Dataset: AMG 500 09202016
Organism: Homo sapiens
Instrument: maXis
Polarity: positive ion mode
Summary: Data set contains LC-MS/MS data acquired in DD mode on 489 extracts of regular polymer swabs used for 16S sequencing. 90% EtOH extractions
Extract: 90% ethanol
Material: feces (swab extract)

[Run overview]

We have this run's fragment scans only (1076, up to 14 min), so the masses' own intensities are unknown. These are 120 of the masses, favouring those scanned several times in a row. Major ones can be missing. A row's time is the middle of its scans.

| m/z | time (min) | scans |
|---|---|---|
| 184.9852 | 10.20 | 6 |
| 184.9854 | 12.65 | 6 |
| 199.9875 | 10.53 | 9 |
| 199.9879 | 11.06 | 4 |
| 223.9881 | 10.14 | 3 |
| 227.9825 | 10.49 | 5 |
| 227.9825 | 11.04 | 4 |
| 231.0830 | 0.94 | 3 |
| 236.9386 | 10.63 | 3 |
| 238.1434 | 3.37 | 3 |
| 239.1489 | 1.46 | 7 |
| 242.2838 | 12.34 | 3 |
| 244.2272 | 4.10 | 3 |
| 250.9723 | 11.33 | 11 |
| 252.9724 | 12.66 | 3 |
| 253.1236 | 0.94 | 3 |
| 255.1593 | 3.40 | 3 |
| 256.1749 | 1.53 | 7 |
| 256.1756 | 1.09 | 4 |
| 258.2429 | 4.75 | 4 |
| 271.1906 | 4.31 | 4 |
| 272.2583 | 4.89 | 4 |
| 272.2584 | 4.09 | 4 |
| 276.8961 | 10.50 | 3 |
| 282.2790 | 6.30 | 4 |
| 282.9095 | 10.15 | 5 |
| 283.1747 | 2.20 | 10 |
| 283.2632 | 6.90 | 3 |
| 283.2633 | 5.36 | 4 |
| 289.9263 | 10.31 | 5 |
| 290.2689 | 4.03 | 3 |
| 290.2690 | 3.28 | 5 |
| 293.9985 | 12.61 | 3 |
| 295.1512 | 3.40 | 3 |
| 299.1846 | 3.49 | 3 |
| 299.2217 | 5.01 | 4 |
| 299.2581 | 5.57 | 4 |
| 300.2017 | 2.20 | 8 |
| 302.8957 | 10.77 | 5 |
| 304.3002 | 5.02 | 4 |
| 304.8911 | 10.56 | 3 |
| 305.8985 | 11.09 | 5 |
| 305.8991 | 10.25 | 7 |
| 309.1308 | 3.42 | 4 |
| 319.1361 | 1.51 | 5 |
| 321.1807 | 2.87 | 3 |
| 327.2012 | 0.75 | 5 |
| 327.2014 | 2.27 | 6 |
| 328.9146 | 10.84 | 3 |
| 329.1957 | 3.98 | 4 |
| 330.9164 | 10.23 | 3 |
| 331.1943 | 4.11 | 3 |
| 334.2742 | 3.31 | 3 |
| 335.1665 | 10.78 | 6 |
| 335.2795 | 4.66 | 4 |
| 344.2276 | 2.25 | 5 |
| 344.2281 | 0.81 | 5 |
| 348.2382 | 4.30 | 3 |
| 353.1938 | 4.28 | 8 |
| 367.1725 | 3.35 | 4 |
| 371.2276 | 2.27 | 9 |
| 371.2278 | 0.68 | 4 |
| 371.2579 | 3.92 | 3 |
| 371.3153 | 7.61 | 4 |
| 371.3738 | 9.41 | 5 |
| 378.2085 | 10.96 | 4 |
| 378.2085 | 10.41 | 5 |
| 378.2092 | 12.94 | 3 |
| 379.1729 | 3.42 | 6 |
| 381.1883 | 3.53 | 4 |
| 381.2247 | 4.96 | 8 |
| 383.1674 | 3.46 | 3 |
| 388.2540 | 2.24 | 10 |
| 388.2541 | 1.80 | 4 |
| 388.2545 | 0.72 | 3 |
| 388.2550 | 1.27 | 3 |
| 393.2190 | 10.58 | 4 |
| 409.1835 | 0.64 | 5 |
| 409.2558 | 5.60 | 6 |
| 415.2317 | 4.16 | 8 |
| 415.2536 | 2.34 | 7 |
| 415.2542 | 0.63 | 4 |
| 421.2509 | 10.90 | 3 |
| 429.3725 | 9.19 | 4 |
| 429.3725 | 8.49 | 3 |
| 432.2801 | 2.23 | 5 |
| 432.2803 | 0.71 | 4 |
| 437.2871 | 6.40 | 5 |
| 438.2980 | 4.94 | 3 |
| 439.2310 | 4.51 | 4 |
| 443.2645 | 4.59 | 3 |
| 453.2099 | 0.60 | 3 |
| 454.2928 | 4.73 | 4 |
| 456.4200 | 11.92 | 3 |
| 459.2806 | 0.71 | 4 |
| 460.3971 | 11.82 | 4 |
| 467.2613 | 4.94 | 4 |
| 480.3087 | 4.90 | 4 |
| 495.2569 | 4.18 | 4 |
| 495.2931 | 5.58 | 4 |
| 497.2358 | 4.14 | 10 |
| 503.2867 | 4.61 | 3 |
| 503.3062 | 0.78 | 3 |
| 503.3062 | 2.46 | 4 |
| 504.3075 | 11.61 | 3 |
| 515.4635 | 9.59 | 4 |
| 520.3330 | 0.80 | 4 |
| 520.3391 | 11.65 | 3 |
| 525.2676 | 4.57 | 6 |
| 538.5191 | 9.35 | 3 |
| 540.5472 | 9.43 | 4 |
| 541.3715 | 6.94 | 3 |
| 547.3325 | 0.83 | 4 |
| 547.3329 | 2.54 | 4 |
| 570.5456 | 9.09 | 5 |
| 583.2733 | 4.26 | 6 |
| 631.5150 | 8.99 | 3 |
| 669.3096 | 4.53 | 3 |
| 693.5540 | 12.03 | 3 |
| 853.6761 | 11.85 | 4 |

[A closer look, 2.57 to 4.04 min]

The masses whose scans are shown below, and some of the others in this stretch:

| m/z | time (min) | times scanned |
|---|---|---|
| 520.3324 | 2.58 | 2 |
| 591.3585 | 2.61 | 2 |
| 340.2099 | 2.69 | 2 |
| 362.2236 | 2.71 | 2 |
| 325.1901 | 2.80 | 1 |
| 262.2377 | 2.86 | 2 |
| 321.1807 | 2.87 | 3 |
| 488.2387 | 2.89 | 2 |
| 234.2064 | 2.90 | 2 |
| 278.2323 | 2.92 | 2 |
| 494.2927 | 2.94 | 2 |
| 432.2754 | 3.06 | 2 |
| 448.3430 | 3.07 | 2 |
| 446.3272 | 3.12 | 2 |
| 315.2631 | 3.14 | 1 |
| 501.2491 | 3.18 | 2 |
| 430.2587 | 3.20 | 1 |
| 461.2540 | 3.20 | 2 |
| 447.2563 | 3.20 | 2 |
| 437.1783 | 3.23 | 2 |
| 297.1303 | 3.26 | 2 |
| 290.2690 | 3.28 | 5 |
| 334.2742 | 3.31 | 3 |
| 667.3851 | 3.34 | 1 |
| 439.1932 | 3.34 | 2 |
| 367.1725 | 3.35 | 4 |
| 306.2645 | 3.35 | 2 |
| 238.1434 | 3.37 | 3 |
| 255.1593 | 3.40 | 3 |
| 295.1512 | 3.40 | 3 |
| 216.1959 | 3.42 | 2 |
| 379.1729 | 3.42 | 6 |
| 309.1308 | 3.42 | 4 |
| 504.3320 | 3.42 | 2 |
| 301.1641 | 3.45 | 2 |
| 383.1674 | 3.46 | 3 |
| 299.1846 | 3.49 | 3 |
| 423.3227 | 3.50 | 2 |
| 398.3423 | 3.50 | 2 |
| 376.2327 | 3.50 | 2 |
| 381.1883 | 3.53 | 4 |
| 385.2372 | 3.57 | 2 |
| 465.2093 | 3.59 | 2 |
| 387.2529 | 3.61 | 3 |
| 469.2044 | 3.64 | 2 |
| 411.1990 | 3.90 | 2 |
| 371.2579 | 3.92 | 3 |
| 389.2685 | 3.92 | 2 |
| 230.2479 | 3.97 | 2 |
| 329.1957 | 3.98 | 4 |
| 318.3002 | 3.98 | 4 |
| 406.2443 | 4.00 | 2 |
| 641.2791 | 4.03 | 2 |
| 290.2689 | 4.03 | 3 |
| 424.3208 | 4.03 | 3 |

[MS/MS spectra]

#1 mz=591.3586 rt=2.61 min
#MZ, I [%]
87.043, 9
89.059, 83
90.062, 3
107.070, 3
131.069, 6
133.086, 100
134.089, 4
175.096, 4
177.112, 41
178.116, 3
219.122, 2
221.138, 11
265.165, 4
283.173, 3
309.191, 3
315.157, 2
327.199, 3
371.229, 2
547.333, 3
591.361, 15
Neutral formula C26H54O14 ([M+H]+); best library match HO-PEG13-OH, SMILES OCCOCCOCCOCCOCCOCCOCCOCCOCCOCCOCCOCCOCCO.
Peaks:
  m/z 591.361 precursor
  m/z 315.157 C19H23O4+
  m/z 177.112 C8H17O4+ (*CCOCCOCCOCCO)
  m/z 175.096 C8H15O4+
  m/z 133.086 C6H13O3+ (*CCOCCOCCO)
  m/z 131.069 C6H11O3+
  m/z 89.059 C4H9O2+ (*CCOCCO)
  m/z 87.043 C4H7O2+

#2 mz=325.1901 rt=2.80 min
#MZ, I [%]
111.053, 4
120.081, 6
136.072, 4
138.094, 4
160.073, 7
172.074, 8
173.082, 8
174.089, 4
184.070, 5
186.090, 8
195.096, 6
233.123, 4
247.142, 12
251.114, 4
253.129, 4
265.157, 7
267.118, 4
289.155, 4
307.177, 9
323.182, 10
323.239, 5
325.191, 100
Losses from the precursor: H2O to 307.177, C6H6 to 247.142. No formula scored well. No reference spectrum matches.

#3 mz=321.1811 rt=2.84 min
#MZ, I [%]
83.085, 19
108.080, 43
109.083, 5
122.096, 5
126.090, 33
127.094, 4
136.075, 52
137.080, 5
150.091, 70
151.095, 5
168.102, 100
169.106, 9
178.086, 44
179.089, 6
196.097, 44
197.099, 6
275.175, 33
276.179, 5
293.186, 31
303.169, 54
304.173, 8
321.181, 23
Ion C17H25N2O4+, likely [M+H]+ of C17H24N2O4; structure open. (p = 0.92).
Peaks:
  m/z 321.181 precursor
  m/z 303.169 C17H23N2O3+ (H2O lost)
  m/z 275.175 C16H23N2O2+ (CH2O2 lost)
  m/z 196.097 C10H14NO3+
  m/z 178.086 C10H12NO2+
  m/z 168.102 C9H14NO2+
  m/z 150.091 C9H12NO+
  m/z 136.075 C8H10NO+
  m/z 126.090 C7H12NO+
  m/z 122.096 C8H12N+
  m/z 108.080 C7H10N+
  m/z 83.085 C6H11+

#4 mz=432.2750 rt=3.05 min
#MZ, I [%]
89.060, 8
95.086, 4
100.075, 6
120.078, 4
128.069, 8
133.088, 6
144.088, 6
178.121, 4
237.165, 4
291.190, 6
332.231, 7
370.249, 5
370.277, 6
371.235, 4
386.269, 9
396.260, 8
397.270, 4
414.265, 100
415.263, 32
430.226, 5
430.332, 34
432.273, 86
Low-mass fragments fit 100.075 C5H10NO+, 89.060 C4H9O2+. No formula scored well. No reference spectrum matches.

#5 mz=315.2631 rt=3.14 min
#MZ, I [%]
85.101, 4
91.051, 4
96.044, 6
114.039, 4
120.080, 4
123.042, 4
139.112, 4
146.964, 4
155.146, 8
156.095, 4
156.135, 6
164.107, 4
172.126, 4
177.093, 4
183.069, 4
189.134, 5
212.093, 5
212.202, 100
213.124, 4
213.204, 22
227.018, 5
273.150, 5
Best ion formula, uncertain: C17H35N2O3+. This scan alone may not settle the call.

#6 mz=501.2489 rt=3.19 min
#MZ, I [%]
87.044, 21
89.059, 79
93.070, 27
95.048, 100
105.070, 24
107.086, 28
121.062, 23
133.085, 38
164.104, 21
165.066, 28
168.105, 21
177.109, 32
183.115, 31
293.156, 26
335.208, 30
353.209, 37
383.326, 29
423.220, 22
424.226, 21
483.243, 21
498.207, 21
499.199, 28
Best ion formula, uncertain: C28H37O8+. This scan alone may not settle the call. (p = 0.84).
Peaks:
  m/z 353.209 C23H29O3+
  m/z 183.115 C14H15+
  m/z 107.086 C8H11+
  m/z 105.070 C8H9+
  m/z 95.048 C6H7O+
  m/z 93.070 C7H9+
  m/z 87.044 C4H7O2+

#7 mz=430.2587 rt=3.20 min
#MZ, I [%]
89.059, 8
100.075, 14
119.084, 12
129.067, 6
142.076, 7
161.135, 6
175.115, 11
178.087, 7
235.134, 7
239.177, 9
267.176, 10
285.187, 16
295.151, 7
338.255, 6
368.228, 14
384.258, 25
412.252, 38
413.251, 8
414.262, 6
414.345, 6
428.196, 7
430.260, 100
Low-mass fragments fit 119.084 C9H11+, 100.075 C5H10NO+, 89.059 C4H9O2+. Often a marker: 89.059 (polyethylene glycol unit); isomers are possible. No formula scored well. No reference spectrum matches.

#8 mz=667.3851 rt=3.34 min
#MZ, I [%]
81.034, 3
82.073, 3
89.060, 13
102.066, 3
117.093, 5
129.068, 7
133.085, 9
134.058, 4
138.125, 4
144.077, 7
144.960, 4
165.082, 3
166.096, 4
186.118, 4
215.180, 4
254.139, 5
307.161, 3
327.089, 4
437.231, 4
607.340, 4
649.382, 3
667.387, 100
Low-mass fragments fit 133.085 C6H13O3+, 81.034 C5H5O+. Often a marker: 133.085 (polyethylene glycol unit); isomers are possible. No formula scored well. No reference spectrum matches.

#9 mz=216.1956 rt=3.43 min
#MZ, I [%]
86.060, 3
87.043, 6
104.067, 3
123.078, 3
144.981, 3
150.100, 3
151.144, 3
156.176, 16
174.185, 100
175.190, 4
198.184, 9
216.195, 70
Ion C12H26NO2+, likely [M+H]+ of C12H25NO2; structure open. (p = 0.99). Likely class: Carboxylic acids and derivatives.
Candidates for C12H25NO2 [M+H]+, with the chance of each:
  CCCCCCCCN(CCO)C(C)=O (in silico): 0.20
  none of these: 0.80
Peaks:
  m/z 216.195 precursor
  m/z 198.184 C12H24NO+ (H2O lost)
  m/z 174.185 C10H24NO+ (C2H2O lost)
  m/z 87.043 C4H7O2+

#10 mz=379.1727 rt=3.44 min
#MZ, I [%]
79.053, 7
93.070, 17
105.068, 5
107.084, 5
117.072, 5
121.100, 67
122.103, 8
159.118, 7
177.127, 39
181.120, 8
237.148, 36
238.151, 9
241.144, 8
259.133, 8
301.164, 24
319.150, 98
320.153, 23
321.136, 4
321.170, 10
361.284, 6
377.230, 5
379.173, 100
Ion C18H28NaO7+, likely [M+Na]+ of C18H28O7; structure open. (p = 0.97).
Peaks:
  m/z 379.173 precursor
  m/z 319.150 C16H24NaO5+ (C2H4O2 lost)
  m/z 301.164 C15H25O6+ (C3H3NaO lost)
  m/z 237.148 C14H21O3+
  m/z 181.120 C9H18NaO2+
  m/z 177.127 C12H17O+
  m/z 121.100 C9H13+
  m/z 107.084 C8H11+
  m/z 93.070 C7H9+

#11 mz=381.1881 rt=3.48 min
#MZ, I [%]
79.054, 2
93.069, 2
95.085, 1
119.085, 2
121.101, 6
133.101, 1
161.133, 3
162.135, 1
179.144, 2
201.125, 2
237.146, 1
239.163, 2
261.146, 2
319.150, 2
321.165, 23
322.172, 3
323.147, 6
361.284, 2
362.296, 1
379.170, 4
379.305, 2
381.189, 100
Ion C18H30NaO7+, likely [M+Na]+ of C18H30O7; structure open. (p = 0.94).
Peaks:
  m/z 381.189 precursor
  m/z 321.165 C16H26NaO5+ (C2H4O2 lost)
  m/z 319.150 C16H24NaO5+ (C2H6O2 lost)
  m/z 261.146 C14H22NaO3+
  m/z 239.163 C14H23O3+
  m/z 201.125 C12H18NaO+
  m/z 133.101 C10H13+
  m/z 121.101 C9H13+
  m/z 119.085 C9H11+
  m/z 95.085 C7H11+
  m/z 93.069 C7H9+
  m/z 79.054 C6H7+

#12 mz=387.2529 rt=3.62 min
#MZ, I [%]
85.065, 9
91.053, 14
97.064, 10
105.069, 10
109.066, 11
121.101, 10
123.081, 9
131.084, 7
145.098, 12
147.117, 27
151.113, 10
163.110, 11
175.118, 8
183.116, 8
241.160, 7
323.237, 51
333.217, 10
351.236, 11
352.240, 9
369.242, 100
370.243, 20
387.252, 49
Tentatively 3,12-Dioxochol-4-en-24-oic Acid, CC(CCC(=O)O)C1CCC2C3CCC4=CC(=O)CCC4(C)C3CC(=O)C12C (C24H34O4, [M+H]+). This scan alone may not settle the call. (p = 0.52).
Candidates for C24H34O4 [M+H]+, with the chance of each:
  3,12-Dioxochol-4-en-24-oic Acid, CC(CCC(=O)O)C1CCC2C3CCC4=CC(=O)CCC4(C)C3CC(=O)C12C: 0.52
  CC12CCC(=O)C=C1CCC1C2CCC2(C)C1C1CCC1C2(O)CCC(=O)O: 0.10
  none of these: 0.38
Peaks:
  m/z 387.252 precursor
  m/z 369.242 C24H33O3+ (H2O lost)
  m/z 183.116 C14H15+
  m/z 163.110 C11H15O+
  m/z 147.117 C11H15+
  m/z 131.084 C10H11+
  m/z 121.101 C9H13+
  m/z 105.069 C8H9+
  m/z 97.064 C6H9O+
  m/z 91.053 C7H7+

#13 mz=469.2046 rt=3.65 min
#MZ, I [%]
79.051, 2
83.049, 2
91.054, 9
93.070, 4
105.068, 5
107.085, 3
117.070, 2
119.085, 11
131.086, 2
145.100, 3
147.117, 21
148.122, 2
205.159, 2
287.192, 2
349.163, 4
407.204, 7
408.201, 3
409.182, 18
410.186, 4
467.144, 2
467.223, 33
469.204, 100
Ion C21H34NaO10+, likely [M+Na]+ of C21H34O10; structure open. This ion alone may not settle the call. (p = 0.71).
Peaks:
  m/z 469.204 precursor
  m/z 409.182 C19H30NaO8+ (C2H4O2 lost)
  m/z 349.163 C19H25O6+
  m/z 147.117 C11H15+
  m/z 145.100 C11H13+
  m/z 119.085 C9H11+
  m/z 117.070 C9H9+
  m/z 107.085 C8H11+
  m/z 93.070 C7H9+
  m/z 91.054 C7H7+
  m/z 83.049 C5H7O+

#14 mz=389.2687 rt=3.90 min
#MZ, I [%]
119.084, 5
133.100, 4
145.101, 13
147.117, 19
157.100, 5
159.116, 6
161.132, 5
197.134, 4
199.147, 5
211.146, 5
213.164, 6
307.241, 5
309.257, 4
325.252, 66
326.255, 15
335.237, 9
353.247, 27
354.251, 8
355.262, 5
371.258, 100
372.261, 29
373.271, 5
Composition C24H37O4+; not identified further.

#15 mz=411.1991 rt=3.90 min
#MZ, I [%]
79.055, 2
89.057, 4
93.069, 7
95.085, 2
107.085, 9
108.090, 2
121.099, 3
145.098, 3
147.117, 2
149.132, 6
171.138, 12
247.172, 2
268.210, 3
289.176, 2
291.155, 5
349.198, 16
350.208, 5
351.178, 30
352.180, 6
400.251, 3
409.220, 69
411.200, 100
Ion C19H32NaO8+, likely [M+Na]+ of C19H32O8; structure open.

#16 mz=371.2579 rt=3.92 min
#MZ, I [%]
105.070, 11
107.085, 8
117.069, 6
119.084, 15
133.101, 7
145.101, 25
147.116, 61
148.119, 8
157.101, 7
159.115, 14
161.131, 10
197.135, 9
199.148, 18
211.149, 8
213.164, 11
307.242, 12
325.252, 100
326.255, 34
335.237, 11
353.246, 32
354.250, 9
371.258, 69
Composition C24H35O3+; not identified further. (p = 1.00). Likely class: Steroids and steroid derivatives.
Candidates for C24H34O3 [M+H]+, with the chance of each:
  CC(CCC(=O)O)C1CCC2C3C=CC4C=CCCC4(C)C3CC(=O)C12C (in silico): 0.10
  3-Oxo-5beta-chola-8(14),11-dien-24-oic Acid, CC(CCC(=O)O)C1CCC2=C3CCC4CC(=O)CCC4(C)C3C=CC21C: 0.04
  none of these: 0.86
Peaks:
  m/z 371.258 precursor
  m/z 353.246 C24H33O2+ (H2O lost)
  m/z 325.252 C23H33O+ (CH2O2 lost)
  m/z 213.164 C16H21+
  m/z 199.148 C15H19+
  m/z 161.131 C12H17+
  m/z 159.115 C12H15+
  m/z 157.101 C12H13+
  m/z 147.116 C11H15+
  m/z 145.101 C11H13+
  m/z 133.101 C10H13+
  m/z 119.084 C9H11+
  m/z 117.069 C9H9+
  m/z 107.085 C8H11+

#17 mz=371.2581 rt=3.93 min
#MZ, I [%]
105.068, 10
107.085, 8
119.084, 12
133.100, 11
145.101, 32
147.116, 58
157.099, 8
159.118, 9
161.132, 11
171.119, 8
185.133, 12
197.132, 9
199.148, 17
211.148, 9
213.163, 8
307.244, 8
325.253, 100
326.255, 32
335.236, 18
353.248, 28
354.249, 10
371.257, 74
Composition C24H35O3+; not identified further. This scan alone may not settle the call.

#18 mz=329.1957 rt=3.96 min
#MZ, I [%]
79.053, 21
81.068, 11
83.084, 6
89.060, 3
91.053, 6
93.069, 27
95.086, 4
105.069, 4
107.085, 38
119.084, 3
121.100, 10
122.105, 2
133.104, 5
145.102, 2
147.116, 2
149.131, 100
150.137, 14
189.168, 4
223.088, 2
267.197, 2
Ion C17H29O6+, likely [M+H]+ of C17H28O6; structure open. (p = 0.87). Likely class: Carboxylic acids and derivatives.
Peaks:
  m/z 149.131 C11H17+
  m/z 121.100 C9H13+
  m/z 107.085 C8H11+
  m/z 105.069 C8H9+
  m/z 93.069 C7H9+
  m/z 91.053 C7H7+
  m/z 83.084 C6H11+
  m/z 79.053 C6H7+

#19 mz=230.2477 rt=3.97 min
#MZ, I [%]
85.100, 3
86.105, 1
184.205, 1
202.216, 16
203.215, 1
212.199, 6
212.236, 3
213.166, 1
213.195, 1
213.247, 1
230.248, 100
Ion C14H32NO+, likely [M+H]+ of C14H31NO; structure open. (p = 0.96).
Peaks:
  m/z 230.248 precursor
  m/z 212.236 C14H30N+ (H2O lost)
  m/z 202.216 C12H28NO+ (C2H4 lost)
  m/z 184.205 C12H26N+ (C2H6O lost)
  m/z 85.100 C6H13+

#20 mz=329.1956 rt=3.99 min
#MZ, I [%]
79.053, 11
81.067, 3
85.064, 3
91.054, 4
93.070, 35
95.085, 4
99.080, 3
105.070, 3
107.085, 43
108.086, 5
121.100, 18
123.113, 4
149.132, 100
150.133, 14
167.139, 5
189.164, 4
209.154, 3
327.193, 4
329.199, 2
Ion C17H29O6+, likely [M+H]+ of C17H28O6; structure open. (p = 0.88).
Peaks:
  m/z 149.132 C11H17+
  m/z 121.100 C9H13+
  m/z 107.085 C8H11+
  m/z 95.085 C7H11+
  m/z 93.070 C7H9+
  m/z 79.053 C6H7+

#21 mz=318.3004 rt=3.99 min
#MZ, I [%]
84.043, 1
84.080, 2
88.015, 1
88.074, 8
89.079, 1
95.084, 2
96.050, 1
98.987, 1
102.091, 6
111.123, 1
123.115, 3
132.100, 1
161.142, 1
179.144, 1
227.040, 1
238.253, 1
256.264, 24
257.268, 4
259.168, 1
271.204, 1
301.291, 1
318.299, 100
Best ion formula, uncertain: C18H40NO3+.

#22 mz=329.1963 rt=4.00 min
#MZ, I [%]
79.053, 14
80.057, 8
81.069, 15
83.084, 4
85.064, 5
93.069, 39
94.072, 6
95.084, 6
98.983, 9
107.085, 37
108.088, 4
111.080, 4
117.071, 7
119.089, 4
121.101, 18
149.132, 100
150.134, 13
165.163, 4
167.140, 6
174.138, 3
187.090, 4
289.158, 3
Ion C17H29O6+, likely [M+H]+ of C17H28O6; structure open. (p = 0.86). Likely class: Carboxylic acids and derivatives.
Peaks:
  m/z 165.163 C12H21+
  m/z 149.132 C11H17+
  m/z 121.101 C9H13+
  m/z 111.080 C7H11O+
  m/z 107.085 C8H11+
  m/z 93.069 C7H9+
  m/z 85.064 C5H9O+
  m/z 81.069 C6H9+
  m/z 79.053 C6H7+

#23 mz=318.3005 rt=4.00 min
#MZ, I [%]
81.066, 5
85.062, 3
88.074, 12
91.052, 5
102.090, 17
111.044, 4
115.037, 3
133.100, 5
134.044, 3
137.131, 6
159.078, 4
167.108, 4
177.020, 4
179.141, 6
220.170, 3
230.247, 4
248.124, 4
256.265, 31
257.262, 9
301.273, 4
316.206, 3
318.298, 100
Best ion formula, uncertain: C18H40NO3+.

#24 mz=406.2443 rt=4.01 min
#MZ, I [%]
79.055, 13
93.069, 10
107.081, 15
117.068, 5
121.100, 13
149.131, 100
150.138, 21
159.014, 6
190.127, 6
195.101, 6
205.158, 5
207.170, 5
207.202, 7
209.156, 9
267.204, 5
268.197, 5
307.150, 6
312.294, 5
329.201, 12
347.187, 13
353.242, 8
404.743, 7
Best ion formula, uncertain: C19H36NO8+. This ion alone may not settle the call. (p = 0.51).
Peaks:
  m/z 205.158 C14H21O+
  m/z 195.101 C11H15O3+
  m/z 149.131 C11H17+
  m/z 121.100 C9H13+
  m/z 93.069 C7H9+
  m/z 79.055 C6H7+

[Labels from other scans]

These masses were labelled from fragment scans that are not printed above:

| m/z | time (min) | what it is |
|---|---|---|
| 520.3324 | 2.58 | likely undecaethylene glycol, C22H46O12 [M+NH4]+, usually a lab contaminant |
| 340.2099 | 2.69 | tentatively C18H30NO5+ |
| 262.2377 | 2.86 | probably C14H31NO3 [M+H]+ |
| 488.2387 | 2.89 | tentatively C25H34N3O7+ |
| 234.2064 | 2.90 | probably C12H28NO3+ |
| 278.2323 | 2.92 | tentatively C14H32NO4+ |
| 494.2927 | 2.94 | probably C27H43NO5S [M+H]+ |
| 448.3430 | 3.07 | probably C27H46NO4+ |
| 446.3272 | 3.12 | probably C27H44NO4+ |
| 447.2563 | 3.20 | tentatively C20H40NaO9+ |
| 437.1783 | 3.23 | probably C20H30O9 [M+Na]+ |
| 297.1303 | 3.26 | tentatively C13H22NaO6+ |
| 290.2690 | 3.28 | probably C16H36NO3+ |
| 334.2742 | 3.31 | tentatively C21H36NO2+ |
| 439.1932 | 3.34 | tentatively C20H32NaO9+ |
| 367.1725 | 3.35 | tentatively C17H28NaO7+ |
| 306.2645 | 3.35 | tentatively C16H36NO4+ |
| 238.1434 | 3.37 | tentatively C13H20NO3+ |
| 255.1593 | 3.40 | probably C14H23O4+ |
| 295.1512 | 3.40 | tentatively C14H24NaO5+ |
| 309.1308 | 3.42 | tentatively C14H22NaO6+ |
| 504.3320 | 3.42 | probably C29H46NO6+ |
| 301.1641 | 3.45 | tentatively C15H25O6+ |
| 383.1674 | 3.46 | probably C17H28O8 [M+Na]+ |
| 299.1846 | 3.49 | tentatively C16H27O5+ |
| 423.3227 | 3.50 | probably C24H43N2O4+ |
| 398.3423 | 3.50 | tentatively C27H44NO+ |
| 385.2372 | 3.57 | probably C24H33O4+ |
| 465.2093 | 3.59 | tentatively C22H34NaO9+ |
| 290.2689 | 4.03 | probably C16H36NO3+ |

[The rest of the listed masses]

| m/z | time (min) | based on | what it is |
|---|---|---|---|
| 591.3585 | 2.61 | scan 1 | putatively HO-PEG13-OH, C26H54O14 [M+H]+, usually a lab contaminant |
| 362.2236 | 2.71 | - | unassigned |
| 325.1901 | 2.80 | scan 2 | unassigned |
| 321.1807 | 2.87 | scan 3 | probably C17H24N2O4 [M+H]+ |
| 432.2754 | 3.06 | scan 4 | unassigned |
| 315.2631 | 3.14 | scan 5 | tentatively C17H35N2O3+ |
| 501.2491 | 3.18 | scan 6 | tentatively C28H37O8+ |
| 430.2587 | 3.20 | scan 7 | unassigned |
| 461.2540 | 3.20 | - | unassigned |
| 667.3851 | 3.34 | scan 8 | unassigned |
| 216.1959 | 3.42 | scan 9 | probably C12H25NO2 [M+H]+ |
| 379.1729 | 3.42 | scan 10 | probably C18H28O7 [M+Na]+ |
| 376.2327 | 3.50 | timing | probably [M+NH4]+ of the molecule that gives 381.1883 (C18H30O7) |
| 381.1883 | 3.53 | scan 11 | probably C18H30O7 [M+Na]+ |
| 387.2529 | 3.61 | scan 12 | tentatively 3,12-Dioxochol-4-en-24-oic Acid, C24H34O4 [M+H]+ |
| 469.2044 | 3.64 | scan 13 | probably C21H34O10 [M+Na]+ |
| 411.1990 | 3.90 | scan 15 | probably C19H32O8 [M+Na]+ |
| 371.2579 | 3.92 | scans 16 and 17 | C24H35O3+ |
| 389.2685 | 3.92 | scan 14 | probably C24H37O4+ |
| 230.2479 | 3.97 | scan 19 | probably C14H31NO [M+H]+ |
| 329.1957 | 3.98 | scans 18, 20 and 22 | probably C17H28O6 [M+H]+ |
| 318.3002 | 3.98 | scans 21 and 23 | tentatively C18H40NO3+ |
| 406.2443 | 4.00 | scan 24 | tentatively C19H36NO8+ |
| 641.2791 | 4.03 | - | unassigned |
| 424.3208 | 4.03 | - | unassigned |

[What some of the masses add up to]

- At 3.53 min, 2 masses probably come from one molecule, C18H30O7: 381.1883 [M+Na]+ and 376.2327 [M+NH4]+.